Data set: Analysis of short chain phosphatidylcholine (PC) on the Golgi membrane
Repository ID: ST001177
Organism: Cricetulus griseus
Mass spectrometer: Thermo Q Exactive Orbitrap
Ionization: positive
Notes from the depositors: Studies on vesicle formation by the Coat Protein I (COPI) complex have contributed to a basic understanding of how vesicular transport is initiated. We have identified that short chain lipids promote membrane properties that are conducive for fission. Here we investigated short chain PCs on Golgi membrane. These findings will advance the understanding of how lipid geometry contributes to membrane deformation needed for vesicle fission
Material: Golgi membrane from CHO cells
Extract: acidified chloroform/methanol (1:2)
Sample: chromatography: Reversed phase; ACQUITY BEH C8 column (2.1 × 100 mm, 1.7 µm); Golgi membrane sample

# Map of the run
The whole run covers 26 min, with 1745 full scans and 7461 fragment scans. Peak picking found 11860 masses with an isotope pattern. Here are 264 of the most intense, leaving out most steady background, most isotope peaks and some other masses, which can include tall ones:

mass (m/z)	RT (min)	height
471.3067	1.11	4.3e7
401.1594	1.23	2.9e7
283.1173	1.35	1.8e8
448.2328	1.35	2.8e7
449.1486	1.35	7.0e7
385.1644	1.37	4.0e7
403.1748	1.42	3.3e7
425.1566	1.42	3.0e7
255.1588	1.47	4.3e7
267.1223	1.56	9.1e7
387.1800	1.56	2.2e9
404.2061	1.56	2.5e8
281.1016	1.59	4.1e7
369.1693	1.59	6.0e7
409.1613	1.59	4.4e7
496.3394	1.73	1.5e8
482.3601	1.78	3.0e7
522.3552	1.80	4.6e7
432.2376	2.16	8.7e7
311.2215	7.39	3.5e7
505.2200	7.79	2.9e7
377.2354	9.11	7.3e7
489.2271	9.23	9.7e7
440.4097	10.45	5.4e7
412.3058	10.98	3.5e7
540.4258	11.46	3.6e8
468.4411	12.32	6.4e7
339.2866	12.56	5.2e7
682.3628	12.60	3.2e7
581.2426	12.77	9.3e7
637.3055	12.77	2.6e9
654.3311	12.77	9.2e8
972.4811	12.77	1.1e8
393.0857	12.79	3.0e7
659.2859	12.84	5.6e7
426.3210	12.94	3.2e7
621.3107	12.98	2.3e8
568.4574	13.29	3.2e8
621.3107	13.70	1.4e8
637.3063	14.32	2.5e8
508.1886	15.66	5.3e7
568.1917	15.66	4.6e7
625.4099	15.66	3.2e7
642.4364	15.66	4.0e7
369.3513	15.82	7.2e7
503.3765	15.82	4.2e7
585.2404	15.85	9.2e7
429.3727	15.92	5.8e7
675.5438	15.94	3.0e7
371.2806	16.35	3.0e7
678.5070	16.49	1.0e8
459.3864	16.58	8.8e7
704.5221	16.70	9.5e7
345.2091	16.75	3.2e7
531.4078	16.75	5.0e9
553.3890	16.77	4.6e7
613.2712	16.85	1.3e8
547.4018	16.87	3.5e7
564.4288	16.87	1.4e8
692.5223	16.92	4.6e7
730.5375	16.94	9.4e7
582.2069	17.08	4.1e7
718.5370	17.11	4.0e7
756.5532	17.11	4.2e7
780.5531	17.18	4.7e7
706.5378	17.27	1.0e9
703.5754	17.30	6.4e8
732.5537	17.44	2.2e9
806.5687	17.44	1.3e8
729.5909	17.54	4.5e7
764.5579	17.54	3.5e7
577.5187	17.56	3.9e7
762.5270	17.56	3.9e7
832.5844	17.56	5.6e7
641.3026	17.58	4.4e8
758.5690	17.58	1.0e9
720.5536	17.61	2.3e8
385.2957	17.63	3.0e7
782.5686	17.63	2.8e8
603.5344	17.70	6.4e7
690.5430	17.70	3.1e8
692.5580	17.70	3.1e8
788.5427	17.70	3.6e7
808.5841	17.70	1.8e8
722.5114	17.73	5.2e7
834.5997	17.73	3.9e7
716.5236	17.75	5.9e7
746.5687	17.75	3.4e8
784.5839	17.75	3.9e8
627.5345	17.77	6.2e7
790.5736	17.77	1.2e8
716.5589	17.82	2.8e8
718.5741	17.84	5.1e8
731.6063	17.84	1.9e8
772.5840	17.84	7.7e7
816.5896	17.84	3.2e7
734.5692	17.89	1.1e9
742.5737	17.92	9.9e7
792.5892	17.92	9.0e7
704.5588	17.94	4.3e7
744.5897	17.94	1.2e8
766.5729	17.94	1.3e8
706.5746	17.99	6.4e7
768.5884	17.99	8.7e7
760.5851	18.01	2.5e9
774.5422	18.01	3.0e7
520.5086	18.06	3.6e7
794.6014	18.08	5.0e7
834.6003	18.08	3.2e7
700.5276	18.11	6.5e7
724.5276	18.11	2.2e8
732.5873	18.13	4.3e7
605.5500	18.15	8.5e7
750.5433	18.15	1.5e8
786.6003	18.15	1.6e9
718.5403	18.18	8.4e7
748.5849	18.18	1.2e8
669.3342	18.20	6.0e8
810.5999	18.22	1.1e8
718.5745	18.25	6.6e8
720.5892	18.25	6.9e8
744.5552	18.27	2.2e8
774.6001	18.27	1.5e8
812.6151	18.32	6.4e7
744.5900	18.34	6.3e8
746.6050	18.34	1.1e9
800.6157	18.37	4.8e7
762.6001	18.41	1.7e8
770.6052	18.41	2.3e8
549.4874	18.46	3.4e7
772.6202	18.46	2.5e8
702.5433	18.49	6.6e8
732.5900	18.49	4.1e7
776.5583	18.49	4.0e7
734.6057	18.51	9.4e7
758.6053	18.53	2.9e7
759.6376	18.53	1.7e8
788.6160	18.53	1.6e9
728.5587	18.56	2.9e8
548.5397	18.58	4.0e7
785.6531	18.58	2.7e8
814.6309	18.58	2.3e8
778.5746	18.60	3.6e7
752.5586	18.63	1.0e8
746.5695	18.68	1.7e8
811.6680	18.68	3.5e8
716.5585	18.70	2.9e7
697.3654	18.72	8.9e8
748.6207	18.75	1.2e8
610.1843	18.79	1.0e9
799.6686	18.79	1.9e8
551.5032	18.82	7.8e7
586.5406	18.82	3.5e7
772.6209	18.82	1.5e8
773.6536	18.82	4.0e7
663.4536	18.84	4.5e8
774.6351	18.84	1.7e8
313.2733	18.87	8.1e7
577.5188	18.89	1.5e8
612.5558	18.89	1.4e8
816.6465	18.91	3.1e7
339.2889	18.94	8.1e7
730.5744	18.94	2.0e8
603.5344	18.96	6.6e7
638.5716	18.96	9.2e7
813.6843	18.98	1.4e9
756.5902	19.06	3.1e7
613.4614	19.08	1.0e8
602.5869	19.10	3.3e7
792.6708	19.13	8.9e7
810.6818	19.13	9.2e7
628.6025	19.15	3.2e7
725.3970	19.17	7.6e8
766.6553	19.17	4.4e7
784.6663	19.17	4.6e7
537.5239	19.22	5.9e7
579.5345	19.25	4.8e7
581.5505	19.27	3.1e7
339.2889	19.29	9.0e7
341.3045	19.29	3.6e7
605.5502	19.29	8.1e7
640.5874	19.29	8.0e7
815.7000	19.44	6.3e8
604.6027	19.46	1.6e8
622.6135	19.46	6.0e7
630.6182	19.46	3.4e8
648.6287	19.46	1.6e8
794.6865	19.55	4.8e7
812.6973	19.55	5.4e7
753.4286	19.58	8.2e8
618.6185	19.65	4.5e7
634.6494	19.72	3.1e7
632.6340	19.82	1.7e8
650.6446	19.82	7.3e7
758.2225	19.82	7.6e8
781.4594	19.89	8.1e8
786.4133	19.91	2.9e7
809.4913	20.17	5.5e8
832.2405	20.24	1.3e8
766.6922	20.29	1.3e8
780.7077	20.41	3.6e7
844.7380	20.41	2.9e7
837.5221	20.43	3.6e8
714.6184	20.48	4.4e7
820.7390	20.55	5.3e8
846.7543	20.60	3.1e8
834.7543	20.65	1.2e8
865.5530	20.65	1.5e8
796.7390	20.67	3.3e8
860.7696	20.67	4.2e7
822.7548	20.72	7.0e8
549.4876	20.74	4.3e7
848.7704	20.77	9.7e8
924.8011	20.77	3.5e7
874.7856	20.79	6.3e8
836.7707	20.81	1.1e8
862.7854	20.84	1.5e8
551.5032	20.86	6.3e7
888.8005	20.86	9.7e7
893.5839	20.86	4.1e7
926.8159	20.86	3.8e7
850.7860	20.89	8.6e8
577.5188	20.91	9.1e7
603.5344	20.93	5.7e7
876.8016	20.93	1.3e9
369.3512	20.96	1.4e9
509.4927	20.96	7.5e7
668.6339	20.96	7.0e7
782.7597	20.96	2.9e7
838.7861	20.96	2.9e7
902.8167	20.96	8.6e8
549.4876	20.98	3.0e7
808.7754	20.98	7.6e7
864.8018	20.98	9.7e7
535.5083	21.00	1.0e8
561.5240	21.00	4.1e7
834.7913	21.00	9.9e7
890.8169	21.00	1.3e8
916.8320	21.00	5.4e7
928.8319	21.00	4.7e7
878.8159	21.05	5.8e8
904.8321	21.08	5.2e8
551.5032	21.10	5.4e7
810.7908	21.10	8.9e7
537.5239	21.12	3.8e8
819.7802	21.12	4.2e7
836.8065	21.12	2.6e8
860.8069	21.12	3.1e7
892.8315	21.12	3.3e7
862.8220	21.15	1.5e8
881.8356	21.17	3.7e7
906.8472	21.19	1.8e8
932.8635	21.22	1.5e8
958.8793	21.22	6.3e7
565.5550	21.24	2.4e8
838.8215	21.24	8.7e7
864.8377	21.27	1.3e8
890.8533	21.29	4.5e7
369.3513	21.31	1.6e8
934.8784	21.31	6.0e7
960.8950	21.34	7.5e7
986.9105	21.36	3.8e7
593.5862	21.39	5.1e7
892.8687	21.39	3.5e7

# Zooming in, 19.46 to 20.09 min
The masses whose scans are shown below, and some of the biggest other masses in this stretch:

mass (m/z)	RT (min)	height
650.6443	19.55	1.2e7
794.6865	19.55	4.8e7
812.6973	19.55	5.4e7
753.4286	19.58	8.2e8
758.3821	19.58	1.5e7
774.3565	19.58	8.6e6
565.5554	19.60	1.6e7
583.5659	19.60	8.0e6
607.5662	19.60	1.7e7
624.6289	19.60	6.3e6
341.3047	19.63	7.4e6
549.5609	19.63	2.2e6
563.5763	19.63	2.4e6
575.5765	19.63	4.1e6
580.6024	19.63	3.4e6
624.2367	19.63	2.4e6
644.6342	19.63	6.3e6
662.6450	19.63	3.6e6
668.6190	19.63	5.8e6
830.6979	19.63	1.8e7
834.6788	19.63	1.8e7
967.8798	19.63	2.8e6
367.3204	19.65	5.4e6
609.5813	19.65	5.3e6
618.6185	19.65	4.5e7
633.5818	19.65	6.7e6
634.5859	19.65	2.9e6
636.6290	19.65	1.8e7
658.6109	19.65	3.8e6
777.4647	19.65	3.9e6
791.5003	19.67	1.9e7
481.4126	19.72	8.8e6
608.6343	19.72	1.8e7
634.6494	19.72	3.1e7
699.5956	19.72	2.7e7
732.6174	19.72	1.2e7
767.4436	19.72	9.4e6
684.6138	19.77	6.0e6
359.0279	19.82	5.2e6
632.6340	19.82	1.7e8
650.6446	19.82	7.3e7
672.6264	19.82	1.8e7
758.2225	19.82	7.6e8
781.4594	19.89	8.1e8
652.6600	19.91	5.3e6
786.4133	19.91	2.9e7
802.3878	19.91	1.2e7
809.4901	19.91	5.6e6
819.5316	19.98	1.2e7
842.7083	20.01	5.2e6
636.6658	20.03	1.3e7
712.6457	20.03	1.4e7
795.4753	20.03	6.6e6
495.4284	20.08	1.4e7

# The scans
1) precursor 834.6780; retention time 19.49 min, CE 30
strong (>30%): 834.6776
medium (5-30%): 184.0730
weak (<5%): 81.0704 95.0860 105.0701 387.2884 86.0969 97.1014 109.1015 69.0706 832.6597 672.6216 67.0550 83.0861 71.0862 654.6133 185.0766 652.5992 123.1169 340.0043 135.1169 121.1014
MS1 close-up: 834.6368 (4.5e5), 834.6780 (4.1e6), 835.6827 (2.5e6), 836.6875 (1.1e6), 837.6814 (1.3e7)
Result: By mass alone: 135.1169 C10H15+, 121.1014 C9H13+, 109.1015 C8H13+, 105.0701 C8H9+, 97.1014 C7H13+, 95.0860 C7H11+, 86.0969 C5H12N+, 83.0861 C6H11+, 81.0704 C6H9+, 71.0862 C5H11+, 69.0706 C5H9+, 67.0550 C5H7+.

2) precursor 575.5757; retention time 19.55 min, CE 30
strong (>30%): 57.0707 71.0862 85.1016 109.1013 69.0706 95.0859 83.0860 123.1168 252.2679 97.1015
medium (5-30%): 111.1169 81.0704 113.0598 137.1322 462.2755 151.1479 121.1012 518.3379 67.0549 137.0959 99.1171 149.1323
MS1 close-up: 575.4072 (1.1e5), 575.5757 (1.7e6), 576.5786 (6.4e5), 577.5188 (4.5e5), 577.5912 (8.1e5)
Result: By mass alone: 151.1479 C11H19+, 149.1323 C11H17+, 137.1322 C10H17+, 121.1012 C9H13+, 113.0598 C6H9O2+, 111.1169 C8H15+, 109.1013 C8H13+, 99.1171 C7H15+, 97.1015 C7H13+, 95.0859 C7H11+, 85.1016 C6H13+, 83.0860 C6H11+, 81.0704 C6H9+, 71.0862 C5H11+, 69.0706 C5H9+, 67.0549 C5H7+.

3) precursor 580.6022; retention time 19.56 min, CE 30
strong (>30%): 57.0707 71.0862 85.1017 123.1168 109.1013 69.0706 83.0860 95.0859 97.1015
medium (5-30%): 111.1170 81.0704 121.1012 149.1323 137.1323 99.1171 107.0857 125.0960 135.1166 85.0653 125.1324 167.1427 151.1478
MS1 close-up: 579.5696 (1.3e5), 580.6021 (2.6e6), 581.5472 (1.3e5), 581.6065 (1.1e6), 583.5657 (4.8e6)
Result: The ion is C38H78NO2+. A better scan would help confirm this. Confidence 0.97.
Fragment ions:
  167.1427 C11H19O+
  151.1478 C11H19+
  149.1323 C11H17+
  137.1323 C10H17+
  135.1166 C10H15+
  125.1324 C9H17+
  125.0960 C8H13O+
  121.1012 C9H13+
  111.1170 C8H15+
  109.1013 C8H13+
  107.0857 C8H11+
  99.1171 C7H15+
  97.1015 C7H13+
  95.0859 C7H11+
  85.1017 C6H13+
  85.0653 C5H9O+
  83.0860 C6H11+
  81.0704 C6H9+
  71.0862 C5H11+
  69.0706 C5H9+
  57.0707 C4H9+

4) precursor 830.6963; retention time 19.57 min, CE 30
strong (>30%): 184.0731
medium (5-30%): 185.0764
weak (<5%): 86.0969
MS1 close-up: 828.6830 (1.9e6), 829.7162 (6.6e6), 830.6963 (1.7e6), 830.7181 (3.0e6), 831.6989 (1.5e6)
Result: Ion C48H97NO7P+, likely [M+H]+ of C48H96NO7P; structure open. Confidence 0.88. Class: Glycerophospholipids. The spectrum may be mixed.
Fragment ions:
  184.0731 C5H15NO4P+
  86.0969 C5H12N+

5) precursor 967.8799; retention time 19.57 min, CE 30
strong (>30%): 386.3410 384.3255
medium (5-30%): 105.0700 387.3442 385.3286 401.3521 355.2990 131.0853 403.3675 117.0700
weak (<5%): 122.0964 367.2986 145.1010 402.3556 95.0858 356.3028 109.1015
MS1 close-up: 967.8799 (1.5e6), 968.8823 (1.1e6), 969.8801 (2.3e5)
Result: By mass alone: 131.0853 C10H11+, 117.0700 C9H9+, 105.0700 C8H9+.

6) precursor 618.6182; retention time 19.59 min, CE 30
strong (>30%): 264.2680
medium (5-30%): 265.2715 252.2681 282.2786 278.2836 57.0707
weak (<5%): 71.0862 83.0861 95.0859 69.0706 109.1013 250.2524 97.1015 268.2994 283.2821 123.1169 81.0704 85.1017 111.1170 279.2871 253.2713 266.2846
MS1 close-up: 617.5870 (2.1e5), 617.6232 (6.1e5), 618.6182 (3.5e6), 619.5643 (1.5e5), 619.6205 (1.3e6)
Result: The fragments point to ceramide: Cer 18:1;O2/23:0, C41H81NO3, [M+H-H2O]+. Double-bond positions are not determined.
Fragment ions:
  252.2681 C17H34N+
  109.1013 C8H13+
  95.0859 C7H11+
  83.0861 C6H11+
  71.0862 C5H11+
  69.0706 C5H9+
  57.0707 C4H9+

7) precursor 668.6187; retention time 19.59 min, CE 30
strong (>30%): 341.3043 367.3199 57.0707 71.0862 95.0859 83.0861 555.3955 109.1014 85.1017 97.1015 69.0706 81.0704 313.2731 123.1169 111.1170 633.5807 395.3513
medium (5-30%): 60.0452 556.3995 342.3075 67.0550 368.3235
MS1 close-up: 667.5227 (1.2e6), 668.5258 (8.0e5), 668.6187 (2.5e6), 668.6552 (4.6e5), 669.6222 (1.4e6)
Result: The ion is C41H82NO5+. Confidence 1.00.
Fragment ions:
  633.5807 C41H77O4+ (H2O + NH3 lost)
  395.3513 C25H47O3+
  111.1170 C8H15+
  109.1014 C8H13+
  97.1015 C7H13+
  95.0859 C7H11+
  85.1017 C6H13+
  83.0861 C6H11+
  81.0704 C6H9+
  71.0862 C5H11+
  69.0706 C5H9+
  67.0550 C5H7+
  57.0707 C4H9+

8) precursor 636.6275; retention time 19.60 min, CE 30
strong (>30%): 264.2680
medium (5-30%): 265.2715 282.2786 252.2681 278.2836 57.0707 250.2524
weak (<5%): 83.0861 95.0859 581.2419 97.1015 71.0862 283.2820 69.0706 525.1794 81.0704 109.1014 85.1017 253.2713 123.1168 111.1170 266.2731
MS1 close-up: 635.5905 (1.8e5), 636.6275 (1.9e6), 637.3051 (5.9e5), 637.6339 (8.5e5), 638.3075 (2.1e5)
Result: Comes out with scan 6, and together they fit one molecule, C41H81NO3, as [M+H-H2O]+ there and [M+H]+ here. Lipid: Cer 18:1;O2/23:0 (C41H81NO3, [M+H]+). Double-bond positions are not determined.
Fragment ions:
  282.2786 C18H36NO+
  250.2524 C17H32N+
  97.1015 C7H13+
  95.0859 C7H11+
  83.0861 C6H11+
  71.0862 C5H11+
  57.0707 C4H9+

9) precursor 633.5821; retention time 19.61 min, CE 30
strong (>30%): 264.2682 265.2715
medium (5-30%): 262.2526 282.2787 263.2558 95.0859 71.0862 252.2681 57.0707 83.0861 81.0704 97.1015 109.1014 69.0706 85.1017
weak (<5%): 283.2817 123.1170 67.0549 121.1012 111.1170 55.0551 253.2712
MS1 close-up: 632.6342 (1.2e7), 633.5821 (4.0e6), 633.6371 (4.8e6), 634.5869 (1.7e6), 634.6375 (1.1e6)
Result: By mass alone: 109.1014 C8H13+, 97.1015 C7H13+, 95.0859 C7H11+, 85.1017 C6H13+, 83.0861 C6H11+, 81.0704 C6H9+, 71.0862 C5H11+, 69.0706 C5H9+. The spectrum may be mixed.

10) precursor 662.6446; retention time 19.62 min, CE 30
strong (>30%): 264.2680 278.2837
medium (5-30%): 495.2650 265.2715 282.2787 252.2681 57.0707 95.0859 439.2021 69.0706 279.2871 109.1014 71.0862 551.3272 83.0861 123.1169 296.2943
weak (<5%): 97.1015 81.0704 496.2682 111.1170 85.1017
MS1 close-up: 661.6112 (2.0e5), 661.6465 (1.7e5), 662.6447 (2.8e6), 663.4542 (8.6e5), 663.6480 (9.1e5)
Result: Cer 43:2;O2, C43H83NO3, [M+H]+; ceramide by its class-specific fragments. Sum composition; the individual chains are not resolved.
Fragment ions:
  296.2943 C19H38NO+
  282.2787 C18H36NO+
  278.2837 C19H36N+
  111.1170 C8H15+
  109.1014 C8H13+
  97.1015 C7H13+
  95.0859 C7H11+
  83.0861 C6H11+
  81.0704 C6H9+
  71.0862 C5H11+
  69.0706 C5H9+
  57.0707 C4H9+

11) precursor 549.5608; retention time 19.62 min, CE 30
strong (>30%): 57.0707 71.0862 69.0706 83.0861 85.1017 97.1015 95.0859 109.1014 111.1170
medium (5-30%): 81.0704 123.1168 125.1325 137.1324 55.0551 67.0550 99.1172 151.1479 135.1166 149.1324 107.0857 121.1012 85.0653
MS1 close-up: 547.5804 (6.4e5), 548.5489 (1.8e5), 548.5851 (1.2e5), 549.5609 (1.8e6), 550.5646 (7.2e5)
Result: Ion formula probably C37H73O2+. Confidence 0.68.
Fragment ions:
  151.1479 C11H19+
  149.1324 C11H17+
  137.1324 C10H17+
  135.1166 C10H15+
  125.1325 C9H17+
  121.1012 C9H13+
  111.1170 C8H15+
  109.1014 C8H13+
  107.0857 C8H11+
  99.1172 C7H15+
  97.1015 C7H13+
  95.0859 C7H11+
  85.1017 C6H13+
  85.0653 C5H9O+
  83.0861 C6H11+
  81.0704 C6H9+
  71.0862 C5H11+
  69.0706 C5H9+
  67.0550 C5H7+
  57.0707 C4H9+
  55.0551 C4H7+

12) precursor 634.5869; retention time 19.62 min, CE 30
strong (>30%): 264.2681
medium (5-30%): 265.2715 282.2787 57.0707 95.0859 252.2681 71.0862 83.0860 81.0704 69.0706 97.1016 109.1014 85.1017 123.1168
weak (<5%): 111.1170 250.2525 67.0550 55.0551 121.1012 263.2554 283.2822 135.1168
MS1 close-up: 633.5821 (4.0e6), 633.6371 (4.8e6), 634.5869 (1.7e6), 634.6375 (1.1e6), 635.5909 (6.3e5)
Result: By mass alone: 109.1014 C8H13+, 97.1016 C7H13+, 95.0859 C7H11+, 85.1017 C6H13+, 83.0860 C6H11+, 81.0704 C6H9+, 71.0862 C5H11+, 69.0706 C5H9+.

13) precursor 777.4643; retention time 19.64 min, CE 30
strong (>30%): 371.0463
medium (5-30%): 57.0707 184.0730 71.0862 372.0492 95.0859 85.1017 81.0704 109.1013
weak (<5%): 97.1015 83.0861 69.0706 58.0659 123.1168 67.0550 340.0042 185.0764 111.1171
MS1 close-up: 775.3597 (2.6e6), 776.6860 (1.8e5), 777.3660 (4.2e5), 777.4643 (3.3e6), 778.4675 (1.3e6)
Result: By mass alone: 109.1013 C8H13+, 95.0859 C7H11+, 85.1017 C6H13+, 81.0704 C6H9+, 71.0862 C5H11+.

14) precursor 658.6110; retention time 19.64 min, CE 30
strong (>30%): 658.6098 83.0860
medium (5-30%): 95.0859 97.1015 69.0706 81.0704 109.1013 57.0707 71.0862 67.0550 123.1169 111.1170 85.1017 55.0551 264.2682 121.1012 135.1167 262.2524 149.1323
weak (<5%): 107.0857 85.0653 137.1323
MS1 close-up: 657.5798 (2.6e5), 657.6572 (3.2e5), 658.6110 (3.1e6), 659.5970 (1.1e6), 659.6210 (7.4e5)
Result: Comes out with scan 6, and the two masses fit one molecule, C41H81NO3, as [M+H-H2O]+ there and [M+Na]+ here. Probably Cer 41:1;O2, C41H81NO3, as [M+Na]+. This ion alone may not settle the call. Confidence 0.85.
Fragment ions:
  658.6098 precursor
  264.2682 C18H34N+
  262.2524 C18H32N+
  149.1323 C11H17+
  137.1323 C10H17+
  135.1167 C10H15+
  121.1012 C9H13+
  111.1170 C8H15+
  109.1013 C8H13+
  107.0857 C8H11+
  97.1015 C7H13+
  95.0859 C7H11+
  85.1017 C6H13+
  85.0653 C5H9O+
  83.0860 C6H11+
  81.0704 C6H9+
  71.0862 C5H11+
  69.0706 C5H9+
  67.0550 C5H7+
  57.0707 C4H9+
  55.0551 C4H7+

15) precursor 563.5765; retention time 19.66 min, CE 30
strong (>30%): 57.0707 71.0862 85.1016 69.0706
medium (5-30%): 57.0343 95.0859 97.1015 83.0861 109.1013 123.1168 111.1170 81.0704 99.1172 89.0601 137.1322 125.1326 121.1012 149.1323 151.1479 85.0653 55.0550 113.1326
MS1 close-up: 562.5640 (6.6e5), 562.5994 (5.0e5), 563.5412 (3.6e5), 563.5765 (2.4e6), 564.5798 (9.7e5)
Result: By mass alone: 151.1479 C11H19+, 149.1323 C11H17+, 137.1322 C10H17+, 125.1326 C9H17+, 121.1012 C9H13+, 113.1326 C8H17+, 111.1170 C8H15+, 109.1013 C8H13+, 99.1172 C7H15+, 97.1015 C7H13+, 95.0859 C7H11+, 89.0601 C4H9O2+, 85.1016 C6H13+, 85.0653 C5H9O+, 83.0861 C6H11+, 81.0704 C6H9+, 71.0862 C5H11+, 69.0706 C5H9+.

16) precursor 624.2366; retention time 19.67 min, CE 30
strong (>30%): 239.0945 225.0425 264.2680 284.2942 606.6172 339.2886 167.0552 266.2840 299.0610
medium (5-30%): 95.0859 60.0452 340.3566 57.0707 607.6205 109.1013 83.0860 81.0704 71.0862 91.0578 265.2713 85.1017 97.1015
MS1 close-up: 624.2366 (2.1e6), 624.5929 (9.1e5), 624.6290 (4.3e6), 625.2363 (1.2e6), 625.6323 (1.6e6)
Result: By mass alone: 109.1013 C8H13+, 97.1015 C7H13+, 95.0859 C7H11+, 85.1017 C6H13+, 83.0860 C6H11+, 81.0704 C6H9+, 71.0862 C5H11+. The spectrum may be mixed.

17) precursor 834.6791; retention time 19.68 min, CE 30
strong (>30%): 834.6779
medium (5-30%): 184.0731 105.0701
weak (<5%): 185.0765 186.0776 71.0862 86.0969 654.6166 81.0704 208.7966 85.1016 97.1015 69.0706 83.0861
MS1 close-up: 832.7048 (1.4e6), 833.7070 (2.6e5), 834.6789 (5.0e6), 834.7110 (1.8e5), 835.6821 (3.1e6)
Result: By mass alone: 105.0701 C8H9+, 86.0969 C5H12N+, 71.0862 C5H11+.

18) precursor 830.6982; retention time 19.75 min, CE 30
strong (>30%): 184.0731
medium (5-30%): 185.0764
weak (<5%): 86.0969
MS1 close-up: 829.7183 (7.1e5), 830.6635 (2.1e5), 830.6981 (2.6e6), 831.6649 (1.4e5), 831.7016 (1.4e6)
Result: [M+H]+ of PC O-40:1, C48H96NO7P (rule-based lipid annotation).
Fragment ions:
  184.0731 C5H15NO4P+

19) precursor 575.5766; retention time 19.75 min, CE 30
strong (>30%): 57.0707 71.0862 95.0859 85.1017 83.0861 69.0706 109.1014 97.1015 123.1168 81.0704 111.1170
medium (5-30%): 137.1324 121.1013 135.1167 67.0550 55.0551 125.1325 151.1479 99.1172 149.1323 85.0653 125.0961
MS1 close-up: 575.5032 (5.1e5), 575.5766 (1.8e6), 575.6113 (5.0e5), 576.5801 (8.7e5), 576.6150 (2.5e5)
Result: By mass alone: 151.1479 C11H19+, 149.1323 C11H17+, 137.1324 C10H17+, 135.1167 C10H15+, 125.1325 C9H17+, 125.0961 C8H13O+, 121.1013 C9H13+, 111.1170 C8H15+, 109.1014 C8H13+, 99.1172 C7H15+, 97.1015 C7H13+, 95.0859 C7H11+, 85.1017 C6H13+, 85.0653 C5H9O+, 83.0861 C6H11+, 81.0704 C6H9+, 71.0862 C5H11+, 69.0706 C5H9+, 67.0550 C5H7+.

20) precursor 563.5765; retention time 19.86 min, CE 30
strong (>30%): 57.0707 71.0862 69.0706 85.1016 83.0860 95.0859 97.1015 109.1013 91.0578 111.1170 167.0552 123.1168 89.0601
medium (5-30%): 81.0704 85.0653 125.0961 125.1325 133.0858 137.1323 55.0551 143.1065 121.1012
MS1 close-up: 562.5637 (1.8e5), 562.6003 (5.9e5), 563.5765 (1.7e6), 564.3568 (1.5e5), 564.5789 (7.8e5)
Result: By mass alone: 137.1323 C10H17+, 133.0858 C6H13O3+, 125.1325 C9H17+, 125.0961 C8H13O+, 121.1012 C9H13+, 111.1170 C8H15+, 109.1013 C8H13+, 97.1015 C7H13+, 95.0859 C7H11+, 89.0601 C4H9O2+, 85.1016 C6H13+, 85.0653 C5H9O+, 83.0860 C6H11+, 81.0704 C6H9+, 71.0862 C5H11+, 69.0706 C5H9+.

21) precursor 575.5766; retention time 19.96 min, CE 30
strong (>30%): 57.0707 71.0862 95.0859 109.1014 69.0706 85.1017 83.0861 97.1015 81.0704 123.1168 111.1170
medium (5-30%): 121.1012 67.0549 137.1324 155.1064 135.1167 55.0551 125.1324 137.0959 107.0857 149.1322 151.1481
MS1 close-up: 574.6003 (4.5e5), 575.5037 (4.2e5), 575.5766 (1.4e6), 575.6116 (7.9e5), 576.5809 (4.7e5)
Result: By mass alone: 151.1481 C11H19+, 149.1322 C11H17+, 137.1324 C10H17+, 135.1167 C10H15+, 125.1324 C9H17+, 121.1012 C9H13+, 111.1170 C8H15+, 109.1014 C8H13+, 107.0857 C8H11+, 97.1015 C7H13+, 95.0859 C7H11+, 85.1017 C6H13+, 83.0861 C6H11+, 81.0704 C6H9+, 71.0862 C5H11+, 69.0706 C5H9+, 67.0549 C5H7+.

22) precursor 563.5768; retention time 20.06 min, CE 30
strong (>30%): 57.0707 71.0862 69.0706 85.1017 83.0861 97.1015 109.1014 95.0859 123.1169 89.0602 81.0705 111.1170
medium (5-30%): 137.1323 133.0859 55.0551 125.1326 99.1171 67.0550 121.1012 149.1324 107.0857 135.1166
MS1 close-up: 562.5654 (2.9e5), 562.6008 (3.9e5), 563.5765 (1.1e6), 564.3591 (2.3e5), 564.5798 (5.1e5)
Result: By mass alone: 149.1324 C11H17+, 137.1323 C10H17+, 135.1166 C10H15+, 133.0859 C6H13O3+, 125.1326 C9H17+, 121.1012 C9H13+, 111.1170 C8H15+, 109.1014 C8H13+, 107.0857 C8H11+, 99.1171 C7H15+, 97.1015 C7H13+, 95.0859 C7H11+, 89.0602 C4H9O2+, 85.1017 C6H13+, 83.0861 C6H11+, 81.0705 C6H9+, 71.0862 C5H11+, 69.0706 C5H9+, 67.0550 C5H7+.

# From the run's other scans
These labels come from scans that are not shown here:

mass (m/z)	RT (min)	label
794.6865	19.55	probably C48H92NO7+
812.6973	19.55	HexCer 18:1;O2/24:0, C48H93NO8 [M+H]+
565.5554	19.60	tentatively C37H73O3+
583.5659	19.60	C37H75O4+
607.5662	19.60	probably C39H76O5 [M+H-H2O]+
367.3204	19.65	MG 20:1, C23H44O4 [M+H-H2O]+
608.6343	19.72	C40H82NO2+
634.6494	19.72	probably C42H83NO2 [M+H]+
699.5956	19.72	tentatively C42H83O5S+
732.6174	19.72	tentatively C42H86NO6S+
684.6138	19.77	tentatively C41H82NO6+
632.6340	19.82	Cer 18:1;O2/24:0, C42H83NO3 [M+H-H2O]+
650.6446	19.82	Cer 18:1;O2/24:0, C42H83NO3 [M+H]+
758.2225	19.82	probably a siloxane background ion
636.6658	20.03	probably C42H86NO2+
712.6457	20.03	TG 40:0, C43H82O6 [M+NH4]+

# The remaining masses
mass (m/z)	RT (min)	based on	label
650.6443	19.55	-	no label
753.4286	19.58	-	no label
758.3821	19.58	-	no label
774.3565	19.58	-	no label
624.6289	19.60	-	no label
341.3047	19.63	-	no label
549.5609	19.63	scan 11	tentatively C37H73O2+
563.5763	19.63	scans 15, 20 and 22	no label
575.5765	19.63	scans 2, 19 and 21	no label
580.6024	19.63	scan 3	probably C38H78NO2+
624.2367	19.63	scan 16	no label
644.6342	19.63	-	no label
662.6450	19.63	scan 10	Cer 43:2;O2, C43H83NO3 [M+H]+
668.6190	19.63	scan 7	C41H82NO5+
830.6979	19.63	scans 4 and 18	PC O-40:1, C48H96NO7P [M+H]+
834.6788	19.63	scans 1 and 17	no label
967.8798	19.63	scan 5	no label
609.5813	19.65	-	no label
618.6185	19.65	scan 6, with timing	probably [M+H-H2O]+ of the molecule that gives 636.6290 (Cer 18:1;O2/23:0)
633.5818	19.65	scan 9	no label
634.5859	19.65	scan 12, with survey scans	probably an isotope peak of 633.5818
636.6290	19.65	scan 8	Cer 18:1;O2/23:0, C41H81NO3 [M+H]+
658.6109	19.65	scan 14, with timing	probably [M+Na]+ of the molecule that gives 636.6290 (Cer 18:1;O2/23:0)
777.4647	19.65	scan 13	no label
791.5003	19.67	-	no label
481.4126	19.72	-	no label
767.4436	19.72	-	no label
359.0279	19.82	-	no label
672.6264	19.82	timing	probably [M+Na]+ of the molecule that gives 650.6446 (Cer 18:1;O2/24:0)
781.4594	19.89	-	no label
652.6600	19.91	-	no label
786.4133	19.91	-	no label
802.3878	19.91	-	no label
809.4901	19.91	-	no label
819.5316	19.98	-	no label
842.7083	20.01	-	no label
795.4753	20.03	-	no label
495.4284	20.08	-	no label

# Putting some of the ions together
- At 19.65 min, 3 masses probably come from one molecule, Cer 18:1;O2/23:0 (C41H81NO3): 636.6290 [M+H]+, 658.6109 [M+Na]+ and 618.6185 [M+H-H2O]+.
- At 19.82 min, 2 masses probably come from one molecule, Cer 18:1;O2/24:0 (C42H83NO3): 650.6446 [M+H]+ and 672.6264 [M+Na]+.